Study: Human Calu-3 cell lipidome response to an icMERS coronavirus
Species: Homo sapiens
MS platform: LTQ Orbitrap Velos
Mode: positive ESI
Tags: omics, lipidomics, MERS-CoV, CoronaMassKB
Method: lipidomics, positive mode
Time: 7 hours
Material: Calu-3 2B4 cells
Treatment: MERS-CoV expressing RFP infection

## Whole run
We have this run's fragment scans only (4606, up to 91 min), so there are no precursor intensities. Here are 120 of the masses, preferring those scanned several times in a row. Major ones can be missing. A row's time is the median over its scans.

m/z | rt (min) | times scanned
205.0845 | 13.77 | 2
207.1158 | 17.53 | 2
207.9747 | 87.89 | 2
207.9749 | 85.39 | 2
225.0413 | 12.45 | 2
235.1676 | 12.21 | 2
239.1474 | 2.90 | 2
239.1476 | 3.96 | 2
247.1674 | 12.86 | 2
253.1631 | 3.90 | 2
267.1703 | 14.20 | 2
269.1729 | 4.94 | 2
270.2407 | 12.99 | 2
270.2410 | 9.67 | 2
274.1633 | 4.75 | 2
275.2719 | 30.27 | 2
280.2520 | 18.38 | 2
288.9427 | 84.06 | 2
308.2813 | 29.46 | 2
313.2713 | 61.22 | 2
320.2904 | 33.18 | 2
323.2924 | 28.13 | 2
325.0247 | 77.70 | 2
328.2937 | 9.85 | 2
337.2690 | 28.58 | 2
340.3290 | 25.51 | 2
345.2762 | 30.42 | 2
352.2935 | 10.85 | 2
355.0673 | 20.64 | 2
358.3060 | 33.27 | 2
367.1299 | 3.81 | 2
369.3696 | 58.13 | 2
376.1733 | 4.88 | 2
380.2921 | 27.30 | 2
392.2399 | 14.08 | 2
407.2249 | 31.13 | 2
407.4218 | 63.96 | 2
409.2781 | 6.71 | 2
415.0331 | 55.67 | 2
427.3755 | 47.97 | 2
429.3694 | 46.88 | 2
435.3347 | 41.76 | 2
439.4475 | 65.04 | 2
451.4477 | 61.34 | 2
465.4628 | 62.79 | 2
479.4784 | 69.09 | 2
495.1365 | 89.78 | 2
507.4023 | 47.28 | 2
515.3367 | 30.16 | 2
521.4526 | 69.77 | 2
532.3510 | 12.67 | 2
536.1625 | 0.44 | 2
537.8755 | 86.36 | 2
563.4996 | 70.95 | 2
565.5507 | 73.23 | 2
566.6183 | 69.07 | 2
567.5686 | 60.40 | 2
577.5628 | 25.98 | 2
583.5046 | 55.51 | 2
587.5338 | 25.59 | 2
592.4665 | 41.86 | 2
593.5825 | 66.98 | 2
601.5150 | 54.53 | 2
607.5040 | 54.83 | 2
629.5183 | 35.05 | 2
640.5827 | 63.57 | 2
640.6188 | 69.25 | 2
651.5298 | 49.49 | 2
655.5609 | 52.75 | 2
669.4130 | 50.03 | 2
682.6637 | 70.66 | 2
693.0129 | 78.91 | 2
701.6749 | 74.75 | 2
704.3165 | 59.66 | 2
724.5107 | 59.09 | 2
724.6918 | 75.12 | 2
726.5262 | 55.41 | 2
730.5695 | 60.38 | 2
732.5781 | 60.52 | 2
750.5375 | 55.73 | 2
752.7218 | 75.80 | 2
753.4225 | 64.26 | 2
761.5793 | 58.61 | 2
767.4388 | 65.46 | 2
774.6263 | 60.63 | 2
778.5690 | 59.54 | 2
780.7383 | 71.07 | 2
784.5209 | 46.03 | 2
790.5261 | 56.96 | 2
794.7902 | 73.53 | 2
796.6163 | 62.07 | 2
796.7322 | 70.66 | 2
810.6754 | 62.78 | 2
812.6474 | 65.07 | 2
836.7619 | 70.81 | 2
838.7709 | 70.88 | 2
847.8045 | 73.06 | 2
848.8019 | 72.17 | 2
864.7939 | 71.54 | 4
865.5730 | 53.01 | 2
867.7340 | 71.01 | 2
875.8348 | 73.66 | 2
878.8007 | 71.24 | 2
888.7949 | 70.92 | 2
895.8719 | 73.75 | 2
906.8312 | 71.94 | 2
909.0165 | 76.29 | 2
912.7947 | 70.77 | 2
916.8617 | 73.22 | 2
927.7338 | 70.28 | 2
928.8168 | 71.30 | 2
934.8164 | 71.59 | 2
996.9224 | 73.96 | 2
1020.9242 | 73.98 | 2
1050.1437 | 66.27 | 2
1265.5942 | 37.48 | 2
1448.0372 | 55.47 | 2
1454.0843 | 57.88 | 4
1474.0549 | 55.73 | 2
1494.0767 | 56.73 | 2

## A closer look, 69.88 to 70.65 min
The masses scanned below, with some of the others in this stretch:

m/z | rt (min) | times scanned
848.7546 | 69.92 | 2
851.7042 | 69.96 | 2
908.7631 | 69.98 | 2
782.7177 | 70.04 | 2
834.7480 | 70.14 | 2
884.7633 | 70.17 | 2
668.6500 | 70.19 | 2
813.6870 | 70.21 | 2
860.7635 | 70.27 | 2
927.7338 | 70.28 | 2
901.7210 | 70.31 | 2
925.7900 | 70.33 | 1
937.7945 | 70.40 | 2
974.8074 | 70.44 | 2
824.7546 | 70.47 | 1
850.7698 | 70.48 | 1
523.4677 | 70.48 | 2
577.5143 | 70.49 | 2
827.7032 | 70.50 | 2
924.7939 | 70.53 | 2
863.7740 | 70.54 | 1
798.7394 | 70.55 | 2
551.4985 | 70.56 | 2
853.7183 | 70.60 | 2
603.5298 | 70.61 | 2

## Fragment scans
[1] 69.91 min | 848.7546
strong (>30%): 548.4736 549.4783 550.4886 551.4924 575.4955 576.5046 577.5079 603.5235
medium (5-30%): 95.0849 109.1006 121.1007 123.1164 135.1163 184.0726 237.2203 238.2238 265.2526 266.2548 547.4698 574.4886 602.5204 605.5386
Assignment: Best ion formula, uncertain: C53H100NO6+. What was isolated is the M+2 isotope of that ion.

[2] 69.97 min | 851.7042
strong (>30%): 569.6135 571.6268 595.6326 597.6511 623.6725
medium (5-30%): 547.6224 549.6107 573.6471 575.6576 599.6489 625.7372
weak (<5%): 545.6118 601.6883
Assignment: Best ion formula, uncertain: C53H96NaO6+. This scan alone may not settle the call.

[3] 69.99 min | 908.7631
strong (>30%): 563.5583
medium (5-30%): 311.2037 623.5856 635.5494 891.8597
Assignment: Best ion formula, uncertain: C58H102NO6+.

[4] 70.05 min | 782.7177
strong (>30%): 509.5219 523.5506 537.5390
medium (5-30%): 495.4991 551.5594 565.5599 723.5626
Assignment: Best ion formula, uncertain: C48H96NO6+. Some main peaks are unassigned, so the spectrum may be mixed.

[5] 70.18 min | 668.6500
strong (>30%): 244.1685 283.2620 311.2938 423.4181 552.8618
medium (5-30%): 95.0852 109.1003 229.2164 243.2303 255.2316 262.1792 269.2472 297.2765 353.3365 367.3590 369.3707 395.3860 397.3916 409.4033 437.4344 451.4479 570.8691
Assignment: Likely formula C42H82O4 ([M+NH4]+, ion C42H86NO4+).
Annotated peaks: 95.0852 C7H11+; 109.1003 C8H13+; 229.2164 C14H29O2+; 243.2303 C15H31O2+; 255.2316 C16H31O2+; 269.2472 C17H33O2+; 283.2620 C18H35O2+; 311.2938 C20H39O2+; 369.3707 C24H49O2+; 395.3860 C26H51O2+; 409.4033 C27H53O2+; 423.4181 C28H55O2+; 437.4344 C29H57O2+; 451.4479 C30H59O2+

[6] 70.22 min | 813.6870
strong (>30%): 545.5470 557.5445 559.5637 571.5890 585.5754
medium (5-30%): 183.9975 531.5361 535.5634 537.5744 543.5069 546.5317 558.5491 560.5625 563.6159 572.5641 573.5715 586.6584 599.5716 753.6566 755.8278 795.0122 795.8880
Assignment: Best ion formula, uncertain: C50H94NaO6+. This ion alone may not settle the call.

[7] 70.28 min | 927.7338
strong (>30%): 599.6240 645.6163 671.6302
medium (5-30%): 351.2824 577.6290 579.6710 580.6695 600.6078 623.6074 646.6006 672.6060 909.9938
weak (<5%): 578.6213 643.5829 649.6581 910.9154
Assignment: Composition C59H100NaO6+; not identified further. This scan alone may not settle the call.
Annotated peaks: 623.6074 C42H80NaO+; 643.5829 C39H79O6+; 645.6163 C43H81O3+

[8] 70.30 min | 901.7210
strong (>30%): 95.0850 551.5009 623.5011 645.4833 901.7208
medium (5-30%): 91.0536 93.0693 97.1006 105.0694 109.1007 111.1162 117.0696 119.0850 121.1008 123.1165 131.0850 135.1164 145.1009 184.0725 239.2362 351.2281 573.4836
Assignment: Best ion formula, uncertain: C57H98NaO6+.
Annotated peaks: 91.0536 C7H7+; 93.0693 C7H9+; 95.0850 C7H11+; 97.1006 C7H13+; 105.0694 C8H9+; 109.1007 C8H13+; 111.1162 C8H15+; 117.0696 C9H9+; 119.0850 C9H11+; 121.1008 C9H13+; 123.1165 C9H15+; 131.0850 C10H11+; 135.1164 C10H15+; 145.1009 C11H13+; 239.2362 C16H31O+; 351.2281 C22H32NaO2+; 645.4833 C41H66NaO4+; 901.7208 precursor

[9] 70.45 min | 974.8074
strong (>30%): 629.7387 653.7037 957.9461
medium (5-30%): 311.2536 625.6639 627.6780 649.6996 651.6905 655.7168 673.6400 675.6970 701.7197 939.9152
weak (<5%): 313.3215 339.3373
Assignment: Best ion formula, uncertain: C63H108NO6+. This scan alone may not settle the call.

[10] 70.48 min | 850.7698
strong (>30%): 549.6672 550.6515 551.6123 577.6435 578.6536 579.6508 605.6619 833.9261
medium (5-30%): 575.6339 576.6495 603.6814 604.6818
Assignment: Best ion formula, uncertain: C53H102NO6+. What was isolated is the M+2 isotope of that ion.

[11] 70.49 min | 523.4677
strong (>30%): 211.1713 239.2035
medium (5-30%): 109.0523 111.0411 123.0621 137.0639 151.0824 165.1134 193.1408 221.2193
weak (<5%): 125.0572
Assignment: Composition C33H63O4+; not identified further. This scan alone may not settle the call.

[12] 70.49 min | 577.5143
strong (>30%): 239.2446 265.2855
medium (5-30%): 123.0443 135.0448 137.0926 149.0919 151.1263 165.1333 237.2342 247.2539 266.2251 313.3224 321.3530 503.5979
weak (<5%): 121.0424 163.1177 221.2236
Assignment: Composition C37H69O4+; not identified further. This scan alone may not settle the call.

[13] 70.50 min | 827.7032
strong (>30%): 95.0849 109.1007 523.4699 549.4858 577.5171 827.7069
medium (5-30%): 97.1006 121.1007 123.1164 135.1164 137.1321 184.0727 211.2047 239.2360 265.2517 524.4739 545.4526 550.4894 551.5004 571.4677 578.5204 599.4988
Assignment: Small ions: 137.1321 C10H17+, 135.1164 C10H15+, 123.1164 C9H15+, 121.1007 C9H13+, 109.1007 C8H13+, 97.1006 C7H13+, 95.0849 C7H11+. No formula scored well. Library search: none.

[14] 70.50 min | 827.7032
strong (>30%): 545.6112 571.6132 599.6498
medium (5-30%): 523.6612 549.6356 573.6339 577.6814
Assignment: Composition C51H96NaO6+; not identified further. This scan alone may not settle the call.

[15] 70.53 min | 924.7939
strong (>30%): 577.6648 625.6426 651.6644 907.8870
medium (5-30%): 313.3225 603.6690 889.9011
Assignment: Best ion formula, uncertain: C59H106NO6+.

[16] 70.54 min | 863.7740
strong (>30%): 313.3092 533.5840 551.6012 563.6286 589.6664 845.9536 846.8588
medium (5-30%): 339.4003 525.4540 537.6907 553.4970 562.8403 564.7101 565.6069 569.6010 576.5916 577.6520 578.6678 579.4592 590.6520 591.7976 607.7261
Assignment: Best ion formula, uncertain: C53H103N2O6+. This ion alone may not settle the call.

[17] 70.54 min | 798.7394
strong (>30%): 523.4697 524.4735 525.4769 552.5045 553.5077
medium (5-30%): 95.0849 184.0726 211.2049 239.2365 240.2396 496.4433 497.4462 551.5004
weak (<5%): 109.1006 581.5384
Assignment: Best ion formula, uncertain: C49H98NO6+. What was isolated is the M+2 isotope of that ion.

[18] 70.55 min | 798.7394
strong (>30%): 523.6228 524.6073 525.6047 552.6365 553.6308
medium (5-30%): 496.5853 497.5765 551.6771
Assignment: Best ion formula, uncertain: C49H98NO6+. What was isolated is the M+2 isotope of that ion.

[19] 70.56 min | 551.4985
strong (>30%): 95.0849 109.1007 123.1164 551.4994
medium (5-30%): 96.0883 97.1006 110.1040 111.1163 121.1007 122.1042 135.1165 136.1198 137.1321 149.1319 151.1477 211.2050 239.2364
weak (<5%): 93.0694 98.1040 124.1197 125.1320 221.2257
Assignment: Tentative formulas, best first: C35H67O4+ 0.79. Under C35H67O4+: assigned product ions: 239.2364 C16H31O+, 221.2257 C16H29+, 211.2050 C14H27O+, 151.1477 C11H19+, 149.1319 C11H17+, 137.1321 C10H17+, 135.1165 C10H15+, 125.1320 C9H17+, 123.1164 C9H15+, 121.1007 C9H13+, 111.1163 C8H15+, 109.1007 C8H13+, 97.1006 C7H13+, 95.0849 C7H11+, 93.0694 C7H9+. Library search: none. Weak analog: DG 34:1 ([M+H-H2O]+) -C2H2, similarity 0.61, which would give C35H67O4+.

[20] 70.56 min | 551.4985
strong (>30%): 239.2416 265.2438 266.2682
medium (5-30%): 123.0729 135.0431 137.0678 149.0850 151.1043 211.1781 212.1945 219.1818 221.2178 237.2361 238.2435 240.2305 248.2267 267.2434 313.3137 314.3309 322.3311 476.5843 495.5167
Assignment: Best ion formula, uncertain: C35H67O4+. This scan alone may not settle the call.

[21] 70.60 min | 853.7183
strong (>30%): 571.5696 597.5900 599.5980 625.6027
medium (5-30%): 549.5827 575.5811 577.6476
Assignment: Composition C53H98NaO6+; not identified further. This scan alone may not settle the call.

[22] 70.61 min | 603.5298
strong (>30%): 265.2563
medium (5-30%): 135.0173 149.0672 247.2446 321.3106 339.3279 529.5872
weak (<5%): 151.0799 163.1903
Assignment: Best ion formula, uncertain: C39H71O4+.

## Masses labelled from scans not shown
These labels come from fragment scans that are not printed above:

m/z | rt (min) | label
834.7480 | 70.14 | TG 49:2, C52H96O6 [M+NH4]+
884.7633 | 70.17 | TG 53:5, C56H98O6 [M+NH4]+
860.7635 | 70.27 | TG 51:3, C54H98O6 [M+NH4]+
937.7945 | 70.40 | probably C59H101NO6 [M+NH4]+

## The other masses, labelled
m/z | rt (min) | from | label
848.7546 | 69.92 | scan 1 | perhaps an isotope peak of C53H100NO6+
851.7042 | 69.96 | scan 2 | tentatively C53H96NaO6+
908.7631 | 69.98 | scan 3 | tentatively C58H102NO6+
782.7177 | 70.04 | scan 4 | tentatively C48H96NO6+ (the spectrum may be mixed)
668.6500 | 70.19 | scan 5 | probably C42H82O4 [M+NH4]+
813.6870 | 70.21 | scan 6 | tentatively C50H94NaO6+
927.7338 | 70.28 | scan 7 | probably C59H100NaO6+
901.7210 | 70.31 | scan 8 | tentatively C57H98NaO6+
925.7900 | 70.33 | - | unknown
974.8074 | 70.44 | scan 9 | tentatively C63H108NO6+
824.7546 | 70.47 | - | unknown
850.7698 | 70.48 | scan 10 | perhaps an isotope peak of C53H102NO6+
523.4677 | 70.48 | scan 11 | probably C33H63O4+
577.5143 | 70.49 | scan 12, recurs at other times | probably C37H69O4+ (perhaps background, or a peak's tail)
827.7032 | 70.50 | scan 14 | probably C51H96NaO6+
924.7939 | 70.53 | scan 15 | tentatively C59H106NO6+
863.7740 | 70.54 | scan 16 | tentatively C53H103N2O6+
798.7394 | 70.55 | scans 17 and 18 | perhaps an isotope peak of C49H98NO6+
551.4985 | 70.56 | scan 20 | tentatively C35H67O4+
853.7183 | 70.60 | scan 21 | probably C53H98NaO6+
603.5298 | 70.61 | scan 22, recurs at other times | tentatively C39H71O4+ (perhaps background, or a peak's tail)